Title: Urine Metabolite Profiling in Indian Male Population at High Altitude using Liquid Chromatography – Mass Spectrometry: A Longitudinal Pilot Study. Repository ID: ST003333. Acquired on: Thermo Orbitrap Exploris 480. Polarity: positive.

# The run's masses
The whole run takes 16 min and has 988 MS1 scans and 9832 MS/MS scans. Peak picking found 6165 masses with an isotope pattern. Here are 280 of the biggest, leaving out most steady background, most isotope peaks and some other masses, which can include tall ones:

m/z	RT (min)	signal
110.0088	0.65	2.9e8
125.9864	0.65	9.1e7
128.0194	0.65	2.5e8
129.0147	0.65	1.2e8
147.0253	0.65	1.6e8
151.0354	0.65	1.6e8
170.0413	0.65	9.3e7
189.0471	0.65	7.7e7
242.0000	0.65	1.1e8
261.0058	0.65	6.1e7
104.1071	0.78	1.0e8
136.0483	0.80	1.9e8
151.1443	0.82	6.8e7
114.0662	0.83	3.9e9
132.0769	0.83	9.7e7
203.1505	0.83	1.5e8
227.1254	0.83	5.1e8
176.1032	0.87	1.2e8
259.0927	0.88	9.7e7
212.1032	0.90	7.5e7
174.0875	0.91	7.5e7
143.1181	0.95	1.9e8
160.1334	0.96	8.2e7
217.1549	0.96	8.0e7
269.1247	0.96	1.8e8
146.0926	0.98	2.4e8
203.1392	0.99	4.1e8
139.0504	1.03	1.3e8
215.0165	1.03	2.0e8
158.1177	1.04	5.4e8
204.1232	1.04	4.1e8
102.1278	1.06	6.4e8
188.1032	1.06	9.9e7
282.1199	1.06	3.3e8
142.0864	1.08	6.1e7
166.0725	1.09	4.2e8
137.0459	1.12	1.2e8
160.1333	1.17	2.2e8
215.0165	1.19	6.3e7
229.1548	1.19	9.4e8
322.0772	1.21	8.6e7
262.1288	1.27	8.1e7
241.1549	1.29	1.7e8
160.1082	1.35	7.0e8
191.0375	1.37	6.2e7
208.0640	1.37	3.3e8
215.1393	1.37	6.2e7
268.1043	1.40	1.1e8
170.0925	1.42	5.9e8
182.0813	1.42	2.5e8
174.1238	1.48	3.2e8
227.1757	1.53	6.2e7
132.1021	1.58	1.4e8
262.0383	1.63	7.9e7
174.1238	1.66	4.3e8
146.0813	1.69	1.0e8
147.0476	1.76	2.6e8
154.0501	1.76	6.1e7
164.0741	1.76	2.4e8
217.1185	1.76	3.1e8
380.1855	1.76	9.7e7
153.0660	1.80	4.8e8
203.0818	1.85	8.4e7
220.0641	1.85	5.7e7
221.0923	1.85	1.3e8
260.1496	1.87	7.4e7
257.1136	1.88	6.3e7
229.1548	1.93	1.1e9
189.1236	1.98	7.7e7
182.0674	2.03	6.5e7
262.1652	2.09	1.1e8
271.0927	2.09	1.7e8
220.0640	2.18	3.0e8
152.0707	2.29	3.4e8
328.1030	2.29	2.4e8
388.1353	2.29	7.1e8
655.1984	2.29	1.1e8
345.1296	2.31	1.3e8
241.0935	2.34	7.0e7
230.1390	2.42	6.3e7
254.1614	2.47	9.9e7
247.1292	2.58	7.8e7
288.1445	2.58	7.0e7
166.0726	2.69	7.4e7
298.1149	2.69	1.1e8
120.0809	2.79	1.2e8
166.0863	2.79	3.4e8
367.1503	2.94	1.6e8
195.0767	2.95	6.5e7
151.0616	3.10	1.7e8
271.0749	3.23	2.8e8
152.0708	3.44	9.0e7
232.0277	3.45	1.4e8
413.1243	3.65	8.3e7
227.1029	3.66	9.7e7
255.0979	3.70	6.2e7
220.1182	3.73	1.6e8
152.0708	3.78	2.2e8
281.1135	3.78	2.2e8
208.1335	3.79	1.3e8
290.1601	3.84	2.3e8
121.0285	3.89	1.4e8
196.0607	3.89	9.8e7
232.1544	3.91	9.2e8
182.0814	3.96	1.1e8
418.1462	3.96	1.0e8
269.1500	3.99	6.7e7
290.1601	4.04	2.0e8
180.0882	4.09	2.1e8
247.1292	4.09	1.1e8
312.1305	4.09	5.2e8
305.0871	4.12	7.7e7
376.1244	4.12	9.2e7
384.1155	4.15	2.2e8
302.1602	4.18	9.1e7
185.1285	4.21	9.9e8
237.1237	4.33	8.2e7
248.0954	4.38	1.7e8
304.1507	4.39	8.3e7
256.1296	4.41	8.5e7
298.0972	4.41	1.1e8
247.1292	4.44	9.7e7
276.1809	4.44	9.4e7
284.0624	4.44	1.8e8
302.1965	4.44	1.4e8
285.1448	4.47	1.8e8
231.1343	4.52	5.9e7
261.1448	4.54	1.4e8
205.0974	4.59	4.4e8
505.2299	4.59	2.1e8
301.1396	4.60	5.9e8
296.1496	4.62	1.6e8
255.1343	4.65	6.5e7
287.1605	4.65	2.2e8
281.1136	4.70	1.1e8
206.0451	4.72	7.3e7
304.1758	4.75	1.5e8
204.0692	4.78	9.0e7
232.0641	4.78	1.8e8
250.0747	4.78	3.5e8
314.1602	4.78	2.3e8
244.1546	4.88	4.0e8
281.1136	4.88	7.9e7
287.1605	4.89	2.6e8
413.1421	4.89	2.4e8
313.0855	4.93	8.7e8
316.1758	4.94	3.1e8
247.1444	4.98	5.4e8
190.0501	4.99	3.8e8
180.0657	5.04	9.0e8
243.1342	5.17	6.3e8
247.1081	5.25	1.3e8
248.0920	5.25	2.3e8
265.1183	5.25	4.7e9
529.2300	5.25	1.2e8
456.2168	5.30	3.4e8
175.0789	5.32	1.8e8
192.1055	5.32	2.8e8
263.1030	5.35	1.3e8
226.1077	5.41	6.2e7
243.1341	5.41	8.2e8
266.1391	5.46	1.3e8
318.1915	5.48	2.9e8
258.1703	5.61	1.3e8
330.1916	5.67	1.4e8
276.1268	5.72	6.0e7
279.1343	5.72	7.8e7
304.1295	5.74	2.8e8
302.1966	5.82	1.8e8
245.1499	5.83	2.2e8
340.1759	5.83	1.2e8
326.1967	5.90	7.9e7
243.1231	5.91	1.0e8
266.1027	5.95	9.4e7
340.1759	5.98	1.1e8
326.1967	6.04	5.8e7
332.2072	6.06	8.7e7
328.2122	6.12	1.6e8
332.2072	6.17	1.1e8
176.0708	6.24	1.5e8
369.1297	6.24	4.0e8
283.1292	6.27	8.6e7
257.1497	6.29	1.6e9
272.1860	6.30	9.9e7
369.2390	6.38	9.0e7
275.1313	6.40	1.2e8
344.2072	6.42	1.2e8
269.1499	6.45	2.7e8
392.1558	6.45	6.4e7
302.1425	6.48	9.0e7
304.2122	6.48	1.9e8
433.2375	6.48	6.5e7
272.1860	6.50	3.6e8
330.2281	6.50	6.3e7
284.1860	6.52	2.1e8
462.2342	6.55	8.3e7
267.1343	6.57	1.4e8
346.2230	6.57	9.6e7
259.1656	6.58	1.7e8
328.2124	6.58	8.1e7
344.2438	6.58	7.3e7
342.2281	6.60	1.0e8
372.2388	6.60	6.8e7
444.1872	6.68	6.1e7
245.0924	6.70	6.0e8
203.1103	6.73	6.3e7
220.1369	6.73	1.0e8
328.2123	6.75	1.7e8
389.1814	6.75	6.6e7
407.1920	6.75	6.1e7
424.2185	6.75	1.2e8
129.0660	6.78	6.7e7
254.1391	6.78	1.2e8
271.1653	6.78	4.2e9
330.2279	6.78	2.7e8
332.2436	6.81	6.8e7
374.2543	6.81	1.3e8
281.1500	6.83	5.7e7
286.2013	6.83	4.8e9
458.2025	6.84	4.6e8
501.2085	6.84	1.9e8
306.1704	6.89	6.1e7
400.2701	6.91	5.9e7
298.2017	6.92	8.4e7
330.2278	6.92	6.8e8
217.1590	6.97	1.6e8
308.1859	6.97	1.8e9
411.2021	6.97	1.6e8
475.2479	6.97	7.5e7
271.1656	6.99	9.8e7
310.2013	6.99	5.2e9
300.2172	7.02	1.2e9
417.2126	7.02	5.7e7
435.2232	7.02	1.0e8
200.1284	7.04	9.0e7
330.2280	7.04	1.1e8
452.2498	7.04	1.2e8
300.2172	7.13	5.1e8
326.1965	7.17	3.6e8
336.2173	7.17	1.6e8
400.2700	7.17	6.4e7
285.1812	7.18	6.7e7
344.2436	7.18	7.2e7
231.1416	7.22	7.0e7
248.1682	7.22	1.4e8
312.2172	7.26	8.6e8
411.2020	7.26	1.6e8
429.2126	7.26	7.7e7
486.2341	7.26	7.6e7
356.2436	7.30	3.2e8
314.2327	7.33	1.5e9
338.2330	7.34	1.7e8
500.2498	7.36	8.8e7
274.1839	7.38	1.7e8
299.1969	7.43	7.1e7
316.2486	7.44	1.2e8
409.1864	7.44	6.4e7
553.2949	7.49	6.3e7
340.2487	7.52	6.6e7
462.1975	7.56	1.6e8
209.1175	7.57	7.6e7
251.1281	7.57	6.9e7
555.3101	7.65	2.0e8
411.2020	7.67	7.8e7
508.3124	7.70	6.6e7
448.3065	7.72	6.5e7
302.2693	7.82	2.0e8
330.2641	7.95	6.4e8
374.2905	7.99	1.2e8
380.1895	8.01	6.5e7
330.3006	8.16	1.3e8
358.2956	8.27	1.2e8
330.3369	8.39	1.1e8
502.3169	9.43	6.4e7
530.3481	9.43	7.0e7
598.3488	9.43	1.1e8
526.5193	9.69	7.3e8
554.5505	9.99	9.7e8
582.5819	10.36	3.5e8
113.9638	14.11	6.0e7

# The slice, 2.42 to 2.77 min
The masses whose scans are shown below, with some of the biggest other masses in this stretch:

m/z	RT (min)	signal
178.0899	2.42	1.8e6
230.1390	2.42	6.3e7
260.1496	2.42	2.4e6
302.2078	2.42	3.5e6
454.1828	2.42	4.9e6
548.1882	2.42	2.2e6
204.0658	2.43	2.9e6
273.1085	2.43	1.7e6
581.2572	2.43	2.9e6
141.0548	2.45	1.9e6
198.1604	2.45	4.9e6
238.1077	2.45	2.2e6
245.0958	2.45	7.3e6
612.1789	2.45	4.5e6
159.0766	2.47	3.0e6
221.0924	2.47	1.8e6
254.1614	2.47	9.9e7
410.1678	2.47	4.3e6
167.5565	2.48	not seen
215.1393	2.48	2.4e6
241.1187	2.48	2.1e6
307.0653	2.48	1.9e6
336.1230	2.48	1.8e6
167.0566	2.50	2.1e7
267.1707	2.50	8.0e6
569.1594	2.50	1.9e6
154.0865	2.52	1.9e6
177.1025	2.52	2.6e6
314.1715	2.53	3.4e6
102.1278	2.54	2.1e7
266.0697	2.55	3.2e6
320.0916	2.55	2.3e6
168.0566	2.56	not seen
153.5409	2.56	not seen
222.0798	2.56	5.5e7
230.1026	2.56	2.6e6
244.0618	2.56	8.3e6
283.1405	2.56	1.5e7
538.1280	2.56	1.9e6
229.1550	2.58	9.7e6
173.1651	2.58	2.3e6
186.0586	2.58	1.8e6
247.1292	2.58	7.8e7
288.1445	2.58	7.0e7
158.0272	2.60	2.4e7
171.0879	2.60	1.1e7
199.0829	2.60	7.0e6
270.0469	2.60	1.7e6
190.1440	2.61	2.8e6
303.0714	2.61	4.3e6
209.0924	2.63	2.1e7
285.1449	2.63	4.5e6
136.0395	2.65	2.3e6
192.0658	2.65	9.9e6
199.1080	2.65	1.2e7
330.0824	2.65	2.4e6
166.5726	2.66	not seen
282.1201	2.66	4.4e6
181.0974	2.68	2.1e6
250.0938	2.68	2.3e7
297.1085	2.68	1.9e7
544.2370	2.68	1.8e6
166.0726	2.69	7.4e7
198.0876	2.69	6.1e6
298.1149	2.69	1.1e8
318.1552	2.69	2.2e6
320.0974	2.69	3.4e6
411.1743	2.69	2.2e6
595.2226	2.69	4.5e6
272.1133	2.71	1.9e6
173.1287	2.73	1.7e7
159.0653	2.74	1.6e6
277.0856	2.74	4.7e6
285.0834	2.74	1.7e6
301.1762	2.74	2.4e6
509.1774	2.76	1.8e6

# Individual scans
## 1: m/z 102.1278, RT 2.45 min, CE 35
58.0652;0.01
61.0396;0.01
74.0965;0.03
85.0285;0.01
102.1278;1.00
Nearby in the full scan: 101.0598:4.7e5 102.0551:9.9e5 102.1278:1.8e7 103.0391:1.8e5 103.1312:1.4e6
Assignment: C6H16N+; most likely C6H15N as [M+H]+. No structure assigned. Class: Organonitrogen compounds.
Ranked candidates for C6H15N [M+H]+: Triethylamine, CCN(CC)CC, p=41% | hexylamine, CCCCCCN, p=19% | 1,3-Dimethylbutylamine, CC(C)CC(C)N, p=3% | none of these, p=37%
Fragment ions: m/z 102.1278 precursor | m/z 74.0965 C4H12N+ (loss of C2H4) | m/z 58.0652 C3H8N+ (loss of C3H8)

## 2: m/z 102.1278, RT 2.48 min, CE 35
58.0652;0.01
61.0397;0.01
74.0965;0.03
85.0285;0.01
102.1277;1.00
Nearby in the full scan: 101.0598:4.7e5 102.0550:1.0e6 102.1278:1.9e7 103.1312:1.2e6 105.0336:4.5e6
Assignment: C6H16N+; most likely C6H15N as [M+H]+. No structure assigned. Class: Organonitrogen compounds.
Ranked candidates for C6H15N [M+H]+: Triethylamine, CCN(CC)CC, p=45% | hexylamine, CCCCCCN, p=14% | none of these, p=41%
Fragment ions: m/z 102.1277 precursor | m/z 74.0965 C4H12N+ (loss of C2H4) | m/z 58.0652 C3H8N+ (loss of C3H8)

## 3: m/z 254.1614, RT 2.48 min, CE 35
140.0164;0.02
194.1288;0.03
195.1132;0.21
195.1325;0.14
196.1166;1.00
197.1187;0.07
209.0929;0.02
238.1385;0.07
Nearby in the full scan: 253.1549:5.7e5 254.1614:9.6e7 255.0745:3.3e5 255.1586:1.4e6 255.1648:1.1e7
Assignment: Composition C11H20N5O2+; not identified further. A better scan would help confirm this. Some main peaks are unassigned, so the spectrum may be mixed.

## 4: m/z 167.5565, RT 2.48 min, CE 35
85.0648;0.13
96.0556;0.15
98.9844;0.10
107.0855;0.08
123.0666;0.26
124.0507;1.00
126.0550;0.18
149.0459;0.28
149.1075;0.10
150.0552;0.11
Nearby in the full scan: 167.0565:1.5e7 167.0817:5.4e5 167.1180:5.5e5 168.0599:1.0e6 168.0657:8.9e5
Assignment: No confident formula. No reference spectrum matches.

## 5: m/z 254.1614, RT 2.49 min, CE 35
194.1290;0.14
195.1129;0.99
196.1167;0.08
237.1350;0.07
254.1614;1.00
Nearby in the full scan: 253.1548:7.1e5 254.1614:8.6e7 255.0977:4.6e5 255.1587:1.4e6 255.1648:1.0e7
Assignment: [M+H]+ of C11H19N5O2; a weak lead is Verpacamide A, NC(N)=NCCCC1NC(=O)C2CCCN2C1=O or something close to it. Class: Carboxylic acids and derivatives.
Fragment ions: m/z 254.1614 precursor | m/z 237.1350 C11H17N4O2+ (loss of NH3) | m/z 195.1129 C10H15N2O2+ (loss of CH5N3) | m/z 194.1290 C10H16N3O+ (loss of CH4N2O)

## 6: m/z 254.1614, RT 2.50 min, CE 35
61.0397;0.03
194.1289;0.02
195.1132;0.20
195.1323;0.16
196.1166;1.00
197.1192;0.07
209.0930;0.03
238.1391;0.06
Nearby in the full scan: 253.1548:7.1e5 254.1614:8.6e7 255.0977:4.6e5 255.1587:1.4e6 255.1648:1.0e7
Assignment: Composition C11H20N5O2+; not identified further. A better scan would help confirm this. Some main peaks are unassigned, so the spectrum may be mixed.

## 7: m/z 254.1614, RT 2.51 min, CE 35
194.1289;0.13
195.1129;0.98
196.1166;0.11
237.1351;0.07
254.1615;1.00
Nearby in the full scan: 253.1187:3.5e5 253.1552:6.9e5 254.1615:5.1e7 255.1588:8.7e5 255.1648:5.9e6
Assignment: [M+H]+ of C11H19N5O2; a weak lead is Verpacamide A, NC(N)=NCCCC1NC(=O)C2CCCN2C1=O or something close to it. Class: Carboxylic acids and derivatives.
Fragment ions: m/z 254.1615 precursor | m/z 237.1351 C11H17N4O2+ (loss of NH3) | m/z 195.1129 C10H15N2O2+ (loss of CH5N3) | m/z 194.1289 C10H16N3O+ (loss of CH4N2O)

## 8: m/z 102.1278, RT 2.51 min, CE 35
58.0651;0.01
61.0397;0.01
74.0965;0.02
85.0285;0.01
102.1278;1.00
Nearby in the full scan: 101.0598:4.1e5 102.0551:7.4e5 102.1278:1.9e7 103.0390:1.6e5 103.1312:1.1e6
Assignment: C6H16N+; most likely C6H15N as [M+H]+. No structure assigned. Class: Organonitrogen compounds.
Ranked candidates for C6H15N [M+H]+: Triethylamine, CCN(CC)CC, p=41% | hexylamine, CCCCCCN, p=16% | none of these, p=43%
Fragment ions: m/z 102.1278 precursor | m/z 74.0965 C4H12N+ (loss of C2H4) | m/z 58.0651 C3H8N+ (loss of C3H8)

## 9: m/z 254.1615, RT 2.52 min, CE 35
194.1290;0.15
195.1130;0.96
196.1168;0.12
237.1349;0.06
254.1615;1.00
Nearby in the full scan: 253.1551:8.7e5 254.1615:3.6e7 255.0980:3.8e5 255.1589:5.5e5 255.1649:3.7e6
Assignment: [M+H]+ of C11H19N5O2; a weak lead is Verpacamide A, NC(N)=NCCCC1NC(=O)C2CCCN2C1=O or something close to it. Class: Carboxylic acids and derivatives.
Fragment ions: m/z 254.1615 precursor | m/z 237.1349 C11H17N4O2+ (loss of NH3) | m/z 195.1130 C10H15N2O2+ (loss of CH5N3) | m/z 194.1290 C10H16N3O+ (loss of CH4N2O)

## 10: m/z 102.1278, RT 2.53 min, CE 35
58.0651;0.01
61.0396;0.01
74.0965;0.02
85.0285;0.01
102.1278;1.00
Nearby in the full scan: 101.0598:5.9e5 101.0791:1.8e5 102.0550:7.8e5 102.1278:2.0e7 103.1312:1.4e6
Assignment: C6H16N+; most likely C6H15N as [M+H]+. No structure assigned. Class: Organonitrogen compounds.
Ranked candidates for C6H15N [M+H]+: Triethylamine, CCN(CC)CC, p=41% | hexylamine, CCCCCCN, p=14% | none of these, p=45%
Fragment ions: m/z 102.1278 precursor | m/z 74.0965 C4H12N+ (loss of C2H4) | m/z 58.0651 C3H8N+ (loss of C3H8)

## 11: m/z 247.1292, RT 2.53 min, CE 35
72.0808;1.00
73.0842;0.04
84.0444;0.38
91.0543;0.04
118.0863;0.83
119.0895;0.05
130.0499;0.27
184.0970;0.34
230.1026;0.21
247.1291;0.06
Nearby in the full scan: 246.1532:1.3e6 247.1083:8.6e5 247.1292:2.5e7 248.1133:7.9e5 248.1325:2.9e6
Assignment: Likely gamma-glutamylvaline, CC(C)C(NC(=O)CCC(N)C(=O)O)C(=O)O (C10H18N2O5, [M+H]+). Class: Carboxylic acids and derivatives.
Ranked candidates for C10H18N2O5 [M+H]+: gamma-glutamylvaline, CC(C)C(NC(=O)CCC(N)C(=O)O)C(=O)O, p=70% | 2-amino-5-[[(1S)-1-carboxybutyl]amino]-5-oxopentanoic acid, CCCC(NC(=O)CCC(N)C(=O)O)C(=O)O, p=4% | none of these, p=26%
Fragment ions: m/z 247.1291 precursor | m/z 230.1026 C10H16NO5+ (loss of NH3) | m/z 184.0970 C9H14NO3+ (loss of CH5NO2) | m/z 130.0499 C5H8NO3+ from *C(=O)CCC(N)C(=O)O | m/z 118.0863 C5H12NO2+ from *NC(C(=O)O)C(C)C | m/z 91.0543 C7H7+ | m/z 84.0444 C4H6NO+ | m/z 72.0808 C4H10N+ valine immonium

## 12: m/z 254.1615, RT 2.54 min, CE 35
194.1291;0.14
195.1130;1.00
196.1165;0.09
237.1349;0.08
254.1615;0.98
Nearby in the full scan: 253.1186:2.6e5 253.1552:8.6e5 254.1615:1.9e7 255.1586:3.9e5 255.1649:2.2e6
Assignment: [M+H]+ of C11H19N5O2; a weak lead is Verpacamide A, NC(N)=NCCCC1NC(=O)C2CCCN2C1=O or something close to it. Class: Carboxylic acids and derivatives.
Fragment ions: m/z 254.1615 precursor | m/z 237.1349 C11H17N4O2+ (loss of NH3) | m/z 195.1130 C10H15N2O2+ (loss of CH5N3) | m/z 194.1291 C10H16N3O+ (loss of CH4N2O)

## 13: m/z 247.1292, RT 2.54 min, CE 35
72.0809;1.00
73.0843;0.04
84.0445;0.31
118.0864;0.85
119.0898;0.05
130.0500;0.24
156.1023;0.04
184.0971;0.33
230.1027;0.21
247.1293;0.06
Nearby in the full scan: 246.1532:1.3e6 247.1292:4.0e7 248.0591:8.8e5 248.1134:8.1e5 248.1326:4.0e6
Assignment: Likely gamma-glutamylvaline, CC(C)C(NC(=O)CCC(N)C(=O)O)C(=O)O (C10H18N2O5, [M+H]+). Class: Carboxylic acids and derivatives.
Ranked candidates for C10H18N2O5 [M+H]+: gamma-glutamylvaline, CC(C)C(NC(=O)CCC(N)C(=O)O)C(=O)O, p=71% | 2-amino-5-[[(1S)-1-carboxybutyl]amino]-5-oxopentanoic acid, CCCC(NC(=O)CCC(N)C(=O)O)C(=O)O, p=4% | none of these, p=25%
Fragment ions: m/z 247.1293 precursor | m/z 230.1027 C10H16NO5+ (loss of NH3) | m/z 184.0971 C9H14NO3+ (loss of CH5NO2) | m/z 156.1023 C8H14NO2+ (loss of C2H5NO3) | m/z 130.0500 C5H8NO3+ from *C(=O)CCC(N)C(=O)O | m/z 118.0864 C5H12NO2+ from *NC(C(=O)O)C(C)C | m/z 84.0445 C4H6NO+ | m/z 72.0809 C4H10N+ valine immonium

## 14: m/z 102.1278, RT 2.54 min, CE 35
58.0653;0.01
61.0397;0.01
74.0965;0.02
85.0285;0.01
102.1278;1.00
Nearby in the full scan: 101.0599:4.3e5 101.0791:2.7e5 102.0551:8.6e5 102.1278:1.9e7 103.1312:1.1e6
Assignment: C6H16N+; most likely C6H15N as [M+H]+. No structure assigned. Class: Organonitrogen compounds.
Ranked candidates for C6H15N [M+H]+: Triethylamine, CCN(CC)CC, p=49% | hexylamine, CCCCCCN, p=15% | 1,3-Dimethylbutylamine, CC(C)CC(C)N, p=3% | none of these, p=33%
Fragment ions: m/z 102.1278 precursor | m/z 74.0965 C4H12N+ (loss of C2H4) | m/z 58.0653 C3H8N+ (loss of C3H8)

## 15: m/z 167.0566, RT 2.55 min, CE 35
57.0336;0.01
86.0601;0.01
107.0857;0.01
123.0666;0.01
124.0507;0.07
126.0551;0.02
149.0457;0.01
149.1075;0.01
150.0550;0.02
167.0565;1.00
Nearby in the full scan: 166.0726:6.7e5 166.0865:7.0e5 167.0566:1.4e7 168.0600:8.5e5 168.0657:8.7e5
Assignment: C6H7N4O2+; most likely C6H6N4O2 as [M+H]+. No structure assigned.

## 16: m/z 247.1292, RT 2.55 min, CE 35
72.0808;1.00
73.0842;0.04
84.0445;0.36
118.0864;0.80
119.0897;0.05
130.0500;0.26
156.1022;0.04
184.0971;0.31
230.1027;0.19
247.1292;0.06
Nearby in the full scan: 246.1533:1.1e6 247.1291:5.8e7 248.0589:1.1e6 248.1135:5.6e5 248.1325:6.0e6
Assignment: Likely gamma-glutamylvaline, CC(C)C(NC(=O)CCC(N)C(=O)O)C(=O)O (C10H18N2O5, [M+H]+). Class: Carboxylic acids and derivatives.
Ranked candidates for C10H18N2O5 [M+H]+: gamma-glutamylvaline, CC(C)C(NC(=O)CCC(N)C(=O)O)C(=O)O, p=70% | 2-amino-5-[[(1S)-1-carboxybutyl]amino]-5-oxopentanoic acid, CCCC(NC(=O)CCC(N)C(=O)O)C(=O)O, p=4% | none of these, p=26%
Fragment ions: m/z 247.1292 precursor | m/z 230.1027 C10H16NO5+ (loss of NH3) | m/z 184.0971 C9H14NO3+ (loss of CH5NO2) | m/z 156.1022 C8H14NO2+ (loss of C2H5NO3) | m/z 130.0500 C5H8NO3+ from *C(=O)CCC(N)C(=O)O | m/z 118.0864 C5H12NO2+ from *NC(C(=O)O)C(C)C | m/z 84.0445 C4H6NO+ | m/z 72.0808 C4H10N+ valine immonium

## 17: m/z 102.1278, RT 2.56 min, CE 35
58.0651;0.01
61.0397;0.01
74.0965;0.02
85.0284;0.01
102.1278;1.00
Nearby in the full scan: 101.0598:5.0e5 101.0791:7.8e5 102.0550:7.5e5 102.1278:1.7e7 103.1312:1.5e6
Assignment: C6H16N+; most likely C6H15N as [M+H]+. No structure assigned. Class: Organonitrogen compounds.
Ranked candidates for C6H15N [M+H]+: Triethylamine, CCN(CC)CC, p=41% | hexylamine, CCCCCCN, p=19% | 1,3-Dimethylbutylamine, CC(C)CC(C)N, p=3% | none of these, p=37%
Fragment ions: m/z 102.1278 precursor | m/z 74.0965 C4H12N+ (loss of C2H4) | m/z 58.0651 C3H8N+ (loss of C3H8)

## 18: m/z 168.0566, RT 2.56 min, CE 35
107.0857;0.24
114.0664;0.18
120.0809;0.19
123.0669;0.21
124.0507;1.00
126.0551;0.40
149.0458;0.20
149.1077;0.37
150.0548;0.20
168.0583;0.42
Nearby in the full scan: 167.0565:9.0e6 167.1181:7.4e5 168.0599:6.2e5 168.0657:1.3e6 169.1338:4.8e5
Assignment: Small ions: 120.0809 C8H10N+, 107.0857 C8H11+. Commonly read as 120.0809 (phenylalanine immonium), though other structures fit. No confident formula. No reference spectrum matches.

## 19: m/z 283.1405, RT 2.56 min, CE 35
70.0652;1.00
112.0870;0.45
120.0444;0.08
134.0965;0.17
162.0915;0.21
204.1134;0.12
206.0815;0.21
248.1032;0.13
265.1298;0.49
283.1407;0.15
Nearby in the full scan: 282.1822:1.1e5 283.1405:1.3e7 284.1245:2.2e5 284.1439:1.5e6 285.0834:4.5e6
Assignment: C12H19N4O4+; most likely C12H18N4O4 as [M+H]+. No structure assigned. Class: Carboxylic acids and derivatives.
Ranked candidates for C12H18N4O4 [M+H]+: N=C(N)NCCCC(C(=O)O)n1c(C=O)ccc1CO (in silico), p=13% | NC(N)=NCCCC(N=Cc1ccc(CO)o1)C(=O)O, p=9% | none of these, p=78%
Fragment ions: m/z 283.1407 precursor | m/z 265.1298 C12H17N4O3+ (loss of H2O) | m/z 248.1032 C12H14N3O3+ (loss of H2O + NH3) | m/z 206.0815 C11H12NO3+ (loss of CH7N3O) | m/z 204.1134 C11H14N3O+ (loss of CH5NO3) | m/z 162.0915 C10H12NO+ | m/z 134.0965 C9H12N+ | m/z 120.0444 C7H6NO+ | m/z 112.0870 C5H10N3+ | m/z 70.0652 C4H8N+

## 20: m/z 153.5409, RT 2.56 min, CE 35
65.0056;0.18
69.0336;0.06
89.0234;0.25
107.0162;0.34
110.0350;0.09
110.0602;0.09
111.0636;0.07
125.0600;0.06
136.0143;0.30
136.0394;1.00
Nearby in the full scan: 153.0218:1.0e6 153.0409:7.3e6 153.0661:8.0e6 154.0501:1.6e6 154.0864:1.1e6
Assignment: No confident formula. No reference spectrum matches.

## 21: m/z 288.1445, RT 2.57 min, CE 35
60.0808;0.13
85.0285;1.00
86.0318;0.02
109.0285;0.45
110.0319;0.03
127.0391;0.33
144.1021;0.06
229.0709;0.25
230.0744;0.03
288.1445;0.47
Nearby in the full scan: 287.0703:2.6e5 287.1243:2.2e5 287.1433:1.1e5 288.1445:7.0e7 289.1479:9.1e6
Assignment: Composition C13H22NO6+; not identified further. Class: Fatty Acyls.
Fragment ions: m/z 288.1445 precursor | m/z 229.0709 C10H13O6+ (loss of C3H9N) | m/z 144.1021 C7H14NO2+ | m/z 127.0391 C6H7O3+ | m/z 109.0285 C6H5O2+ | m/z 85.0285 C4H5O2+ | m/z 60.0808 C3H10N+

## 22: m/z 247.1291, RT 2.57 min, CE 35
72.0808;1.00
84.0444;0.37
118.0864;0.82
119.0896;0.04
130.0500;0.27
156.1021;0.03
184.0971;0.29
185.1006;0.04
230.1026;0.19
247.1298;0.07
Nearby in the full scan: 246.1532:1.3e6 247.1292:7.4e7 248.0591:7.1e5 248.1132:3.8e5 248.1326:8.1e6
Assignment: Likely gamma-glutamylvaline, CC(C)C(NC(=O)CCC(N)C(=O)O)C(=O)O (C10H18N2O5, [M+H]+). Class: Carboxylic acids and derivatives.
Ranked candidates for C10H18N2O5 [M+H]+: gamma-glutamylvaline, CC(C)C(NC(=O)CCC(N)C(=O)O)C(=O)O, p=71% | 2-amino-5-[[(1S)-1-carboxybutyl]amino]-5-oxopentanoic acid, CCCC(NC(=O)CCC(N)C(=O)O)C(=O)O, p=4% | none of these, p=25%
Fragment ions: m/z 247.1298 precursor | m/z 230.1026 C10H16NO5+ (loss of NH3) | m/z 184.0971 C9H14NO3+ (loss of CH5NO2) | m/z 130.0500 C5H8NO3+ from *C(=O)CCC(N)C(=O)O | m/z 118.0864 C5H12NO2+ from *NC(C(=O)O)C(C)C | m/z 84.0444 C4H6NO+ | m/z 72.0808 C4H10N+ valine immonium

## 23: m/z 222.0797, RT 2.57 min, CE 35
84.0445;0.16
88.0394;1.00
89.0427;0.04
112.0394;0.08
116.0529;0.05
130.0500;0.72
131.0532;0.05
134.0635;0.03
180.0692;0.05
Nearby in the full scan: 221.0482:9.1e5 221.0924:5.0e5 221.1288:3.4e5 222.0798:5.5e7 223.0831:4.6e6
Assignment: C8H16NO4S+; most likely C8H15NO4S as [M+H]+. No structure assigned. Class: Carboxylic acids and derivatives.
Fragment ions: m/z 180.0692 C6H14NO3S+ (loss of C2H2O) | m/z 130.0500 C5H8NO3+ (loss of C3H8OS) | m/z 116.0529 C5H10NS+ | m/z 112.0394 C5H6NO2+ | m/z 88.0394 C3H6NO2+ | m/z 84.0445 C4H6NO+

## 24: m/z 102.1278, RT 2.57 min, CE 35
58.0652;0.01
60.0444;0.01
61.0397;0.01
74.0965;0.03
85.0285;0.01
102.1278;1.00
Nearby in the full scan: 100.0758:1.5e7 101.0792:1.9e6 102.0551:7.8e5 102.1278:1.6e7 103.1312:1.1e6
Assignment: C6H16N+; most likely C6H15N as [M+H]+. No structure assigned. Class: Organonitrogen compounds.
Ranked candidates for C6H15N [M+H]+: Triethylamine, CCN(CC)CC, p=42% | hexylamine, CCCCCCN, p=13% | 1,3-Dimethylbutylamine, CC(C)CC(C)N, p=3% | none of these, p=42%
Fragment ions: m/z 102.1278 precursor | m/z 74.0965 C4H12N+ (loss of C2H4) | m/z 58.0652 C3H8N+ (loss of C3H8)

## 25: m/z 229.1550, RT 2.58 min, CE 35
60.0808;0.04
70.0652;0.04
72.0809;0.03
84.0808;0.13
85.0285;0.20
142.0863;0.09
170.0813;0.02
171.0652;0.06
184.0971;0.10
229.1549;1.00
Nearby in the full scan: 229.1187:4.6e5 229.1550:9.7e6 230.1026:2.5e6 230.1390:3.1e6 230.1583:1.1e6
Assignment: Composition C11H21N2O3+; not identified further.
Fragment ions: m/z 229.1549 precursor | m/z 184.0971 C9H14NO3+ (loss of C2H7N) | m/z 170.0813 C8H12NO3+ (loss of C3H9N) | m/z 142.0863 C7H12NO2+ (loss of C4H9NO) | m/z 85.0285 C4H5O2+ | m/z 84.0808 C5H10N+ | m/z 72.0809 C4H10N+ | m/z 70.0652 C4H8N+ | m/z 60.0808 C3H10N+

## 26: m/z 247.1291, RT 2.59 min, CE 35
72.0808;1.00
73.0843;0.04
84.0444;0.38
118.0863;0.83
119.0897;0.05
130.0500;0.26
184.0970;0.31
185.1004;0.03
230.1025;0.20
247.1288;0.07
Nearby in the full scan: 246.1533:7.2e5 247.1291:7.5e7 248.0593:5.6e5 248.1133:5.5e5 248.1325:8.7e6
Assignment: Likely gamma-glutamylvaline, CC(C)C(NC(=O)CCC(N)C(=O)O)C(=O)O (C10H18N2O5, [M+H]+). Class: Carboxylic acids and derivatives.
Ranked candidates for C10H18N2O5 [M+H]+: gamma-glutamylvaline, CC(C)C(NC(=O)CCC(N)C(=O)O)C(=O)O, p=71% | 2-amino-5-[[(1S)-1-carboxybutyl]amino]-5-oxopentanoic acid, CCCC(NC(=O)CCC(N)C(=O)O)C(=O)O, p=4% | none of these, p=25%
Fragment ions: m/z 247.1288 precursor | m/z 230.1025 C10H16NO5+ (loss of NH3) | m/z 184.0970 C9H14NO3+ (loss of CH5NO2) | m/z 130.0500 C5H8NO3+ from *C(=O)CCC(N)C(=O)O | m/z 118.0863 C5H12NO2+ from *NC(C(=O)O)C(C)C | m/z 84.0444 C4H6NO+ | m/z 72.0808 C4H10N+ valine immonium

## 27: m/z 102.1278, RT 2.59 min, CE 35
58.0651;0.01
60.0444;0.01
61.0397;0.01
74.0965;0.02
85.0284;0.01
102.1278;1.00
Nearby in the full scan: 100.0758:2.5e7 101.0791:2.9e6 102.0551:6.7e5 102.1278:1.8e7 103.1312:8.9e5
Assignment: C6H16N+; most likely C6H15N as [M+H]+. No structure assigned. Class: Organonitrogen compounds.
Ranked candidates for C6H15N [M+H]+: Triethylamine, CCN(CC)CC, p=41% | hexylamine, CCCCCCN, p=13% | none of these, p=46%
Fragment ions: m/z 102.1278 precursor | m/z 74.0965 C4H12N+ (loss of C2H4) | m/z 58.0651 C3H8N+ (loss of C3H8)

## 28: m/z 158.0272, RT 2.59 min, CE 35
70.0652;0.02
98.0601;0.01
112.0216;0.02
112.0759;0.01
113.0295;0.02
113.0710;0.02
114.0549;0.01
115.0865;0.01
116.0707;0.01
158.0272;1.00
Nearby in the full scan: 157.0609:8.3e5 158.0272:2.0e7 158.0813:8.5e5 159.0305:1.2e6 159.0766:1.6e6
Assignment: C6H8NO2S+; most likely C6H7NO2S as [M+H]+. No structure assigned.
Ranked candidates for C6H7NO2S [M+H]+: Cc1ncsc1CC(=O)O, p=24% | none of these, p=76%
Fragment ions: m/z 158.0272 precursor | m/z 114.0549 C5H8NO2+ (loss of CS) | m/z 112.0216 C5H6NS+ (loss of CH2O2) | m/z 98.0601 C5H8NO+ (loss of COS) | m/z 70.0652 C4H8N+ (loss of C2O2S)

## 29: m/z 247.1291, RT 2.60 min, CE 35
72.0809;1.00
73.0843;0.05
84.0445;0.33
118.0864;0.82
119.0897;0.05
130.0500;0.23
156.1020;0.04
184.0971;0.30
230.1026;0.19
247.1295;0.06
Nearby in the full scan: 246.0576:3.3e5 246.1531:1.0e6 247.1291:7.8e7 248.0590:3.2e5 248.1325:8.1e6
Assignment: Likely gamma-glutamylvaline, CC(C)C(NC(=O)CCC(N)C(=O)O)C(=O)O (C10H18N2O5, [M+H]+). Class: Carboxylic acids and derivatives.
Ranked candidates for C10H18N2O5 [M+H]+: gamma-glutamylvaline, CC(C)C(NC(=O)CCC(N)C(=O)O)C(=O)O, p=70% | 2-amino-5-[[(1S)-1-carboxybutyl]amino]-5-oxopentanoic acid, CCCC(NC(=O)CCC(N)C(=O)O)C(=O)O, p=4% | none of these, p=26%
Fragment ions: m/z 247.1295 precursor | m/z 230.1026 C10H16NO5+ (loss of NH3) | m/z 184.0971 C9H14NO3+ (loss of CH5NO2) | m/z 156.1020 C8H14NO2+ (loss of C2H5NO3) | m/z 130.0500 C5H8NO3+ from *C(=O)CCC(N)C(=O)O | m/z 118.0864 C5H12NO2+ from *NC(C(=O)O)C(C)C | m/z 84.0445 C4H6NO+ | m/z 72.0809 C4H10N+ valine immonium

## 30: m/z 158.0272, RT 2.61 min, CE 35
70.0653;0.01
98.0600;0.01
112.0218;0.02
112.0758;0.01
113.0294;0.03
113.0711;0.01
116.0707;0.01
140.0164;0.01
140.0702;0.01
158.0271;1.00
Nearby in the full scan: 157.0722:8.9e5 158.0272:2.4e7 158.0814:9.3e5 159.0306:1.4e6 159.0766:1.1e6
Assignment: C6H8NO2S+; most likely C6H7NO2S as [M+H]+. No structure assigned.
Ranked candidates for C6H7NO2S [M+H]+: Cc1ncsc1CC(=O)O, p=24% | none of these, p=76%
Fragment ions: m/z 158.0271 precursor | m/z 140.0164 C6H6NOS+ (loss of H2O) | m/z 112.0218 C5H6NS+ (loss of CH2O2) | m/z 98.0600 C5H8NO+ (loss of COS) | m/z 70.0653 C4H8N+ (loss of C2O2S)

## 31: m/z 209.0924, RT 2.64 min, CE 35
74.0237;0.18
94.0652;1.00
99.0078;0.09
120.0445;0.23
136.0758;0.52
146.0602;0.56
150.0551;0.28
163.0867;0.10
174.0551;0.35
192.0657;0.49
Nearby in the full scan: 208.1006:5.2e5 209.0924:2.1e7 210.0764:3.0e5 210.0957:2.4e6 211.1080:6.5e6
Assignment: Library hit: Kynurenine; C10H12N2O3; [M+H]+; O=C(O)C(N)CC(=O)c1ccccc1N. (Organooxygen compounds).
Fragment ions: m/z 192.0657 C10H10NO3+ (loss of NH3) | m/z 174.0551 C10H8NO2+ (loss of H2O + NH3) | m/z 163.0867 C9H11N2O+ (loss of CH2O2) | m/z 150.0551 C8H8NO2+ (loss of C2H5NO) | m/z 146.0602 C9H8NO+ (loss of CH5NO2) | m/z 136.0758 C8H10NO+ from *CC(=O)c1ccccc1N | m/z 120.0445 C7H6NO+ from *C(=O)c1ccccc1N | m/z 99.0078 C4H3O3+ | m/z 94.0652 C6H8N+ from *c1ccccc1N | m/z 74.0237 C2H4NO2+

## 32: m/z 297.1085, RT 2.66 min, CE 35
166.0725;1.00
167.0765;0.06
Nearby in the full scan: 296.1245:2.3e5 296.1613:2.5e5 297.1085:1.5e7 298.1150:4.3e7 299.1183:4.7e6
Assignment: Composition C13H17N2O6+; not identified further. A better scan would help confirm this.

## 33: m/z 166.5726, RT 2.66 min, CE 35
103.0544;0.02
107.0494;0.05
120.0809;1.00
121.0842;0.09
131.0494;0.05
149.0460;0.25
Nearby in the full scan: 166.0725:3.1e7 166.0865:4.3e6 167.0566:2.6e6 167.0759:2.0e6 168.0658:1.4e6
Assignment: No confident formula. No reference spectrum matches.

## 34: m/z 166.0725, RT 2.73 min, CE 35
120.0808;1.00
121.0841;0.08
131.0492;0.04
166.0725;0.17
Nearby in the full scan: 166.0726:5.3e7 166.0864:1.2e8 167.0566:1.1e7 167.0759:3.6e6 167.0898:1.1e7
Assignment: Tentative composition C6H8N5O+. Some main peaks are unassigned, so the spectrum may be mixed. The spectrum may be mixed.

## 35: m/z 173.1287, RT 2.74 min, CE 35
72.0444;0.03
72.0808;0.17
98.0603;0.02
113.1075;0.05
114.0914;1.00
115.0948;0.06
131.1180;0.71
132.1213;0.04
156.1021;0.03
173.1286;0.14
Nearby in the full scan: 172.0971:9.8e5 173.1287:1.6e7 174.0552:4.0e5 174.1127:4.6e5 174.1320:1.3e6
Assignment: C8H16N2O2, seen as [M+H]+. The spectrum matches N-(4-acetamidobutyl)acetamide, CC(=O)NCCCCNC(C)=O (MSI level 2). Class: Organic acids and derivatives / Carboxylic acids and derivatives.
Fragment ions: m/z 173.1286 precursor | m/z 131.1180 C6H15N2O+ (loss of C2H2O) | m/z 114.0914 C6H12NO+ from *CCCCNC(C)=O | m/z 113.1075 C6H13N2+ (loss of C2H4O2) | m/z 72.0808 C4H10N+ | m/z 72.0444 C3H6NO+

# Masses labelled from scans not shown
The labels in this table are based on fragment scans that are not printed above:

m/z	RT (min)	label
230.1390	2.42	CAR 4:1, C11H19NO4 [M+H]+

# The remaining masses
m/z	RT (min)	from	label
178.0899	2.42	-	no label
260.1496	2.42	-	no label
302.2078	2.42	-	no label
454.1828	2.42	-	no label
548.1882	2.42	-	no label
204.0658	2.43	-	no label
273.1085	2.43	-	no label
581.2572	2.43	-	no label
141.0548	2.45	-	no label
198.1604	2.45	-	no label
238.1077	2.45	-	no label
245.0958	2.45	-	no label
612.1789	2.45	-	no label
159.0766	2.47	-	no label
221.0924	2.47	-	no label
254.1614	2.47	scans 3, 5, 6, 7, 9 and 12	tentatively Verpacamide A or an isomer, C11H19N5O2 [M+H]+
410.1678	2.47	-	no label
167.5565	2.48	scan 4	no label
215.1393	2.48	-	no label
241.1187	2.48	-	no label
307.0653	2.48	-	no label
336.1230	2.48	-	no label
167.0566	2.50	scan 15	probably C6H6N4O2 [M+H]+
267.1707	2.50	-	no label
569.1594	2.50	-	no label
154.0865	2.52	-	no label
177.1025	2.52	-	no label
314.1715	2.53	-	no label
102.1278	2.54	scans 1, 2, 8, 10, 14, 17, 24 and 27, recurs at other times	probably C6H15N [M+H]+ (perhaps background, or a peak's tail)
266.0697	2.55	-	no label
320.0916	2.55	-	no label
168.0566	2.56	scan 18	no label
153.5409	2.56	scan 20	no label
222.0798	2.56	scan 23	probably C8H15NO4S [M+H]+
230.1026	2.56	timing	probably [M+H-NH3]+ of the molecule that gives 247.1292 (likely gamma-glutamylvaline)
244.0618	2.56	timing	probably [M+Na]+ of the molecule that gives 222.0798 (C8H15NO4S)
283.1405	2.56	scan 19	probably C12H18N4O4 [M+H]+
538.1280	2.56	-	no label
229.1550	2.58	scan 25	C11H21N2O3+
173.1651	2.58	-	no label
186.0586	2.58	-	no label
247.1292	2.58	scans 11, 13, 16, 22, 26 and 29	likely gamma-glutamylvaline, C10H18N2O5 [M+H]+
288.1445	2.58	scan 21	C13H22NO6+
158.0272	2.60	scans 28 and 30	probably C6H7NO2S [M+H]+
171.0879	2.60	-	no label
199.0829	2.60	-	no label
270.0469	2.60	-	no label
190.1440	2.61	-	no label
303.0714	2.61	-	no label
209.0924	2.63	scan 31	putatively Kynurenine, C10H12N2O3 [M+H]+
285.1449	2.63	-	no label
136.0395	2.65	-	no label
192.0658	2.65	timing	probably [M+H-NH3]+ of the molecule that gives 209.0924 (putatively Kynurenine)
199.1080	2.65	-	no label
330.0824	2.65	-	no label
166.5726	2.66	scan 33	no label
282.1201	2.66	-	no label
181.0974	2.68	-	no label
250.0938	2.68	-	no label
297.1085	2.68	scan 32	probably C13H17N2O6+
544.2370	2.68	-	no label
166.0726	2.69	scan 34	tentatively C6H8N5O+ (the spectrum may be mixed)
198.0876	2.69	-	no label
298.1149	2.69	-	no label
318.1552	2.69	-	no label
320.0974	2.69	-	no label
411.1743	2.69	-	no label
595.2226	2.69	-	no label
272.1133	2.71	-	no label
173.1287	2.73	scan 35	putatively N-(4-acetamidobutyl)acetamide, C8H16N2O2 [M+H]+
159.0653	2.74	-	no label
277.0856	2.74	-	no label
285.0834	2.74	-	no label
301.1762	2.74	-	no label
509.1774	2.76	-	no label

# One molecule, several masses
- At 2.56 min, 2 masses probably come from one molecule, C8H15NO4S: 222.0798 [M+H]+ and 244.0618 [M+Na]+.
- At 2.58 min, 2 masses probably come from one molecule, likely gamma-glutamylvaline (C10H18N2O5): 247.1292 [M+H]+ and 230.1026 [M+H-NH3]+.
- At 2.63 min, 2 masses probably come from one molecule, putatively Kynurenine (C10H12N2O3): 209.0924 [M+H]+ and 192.0658 [M+H-NH3]+.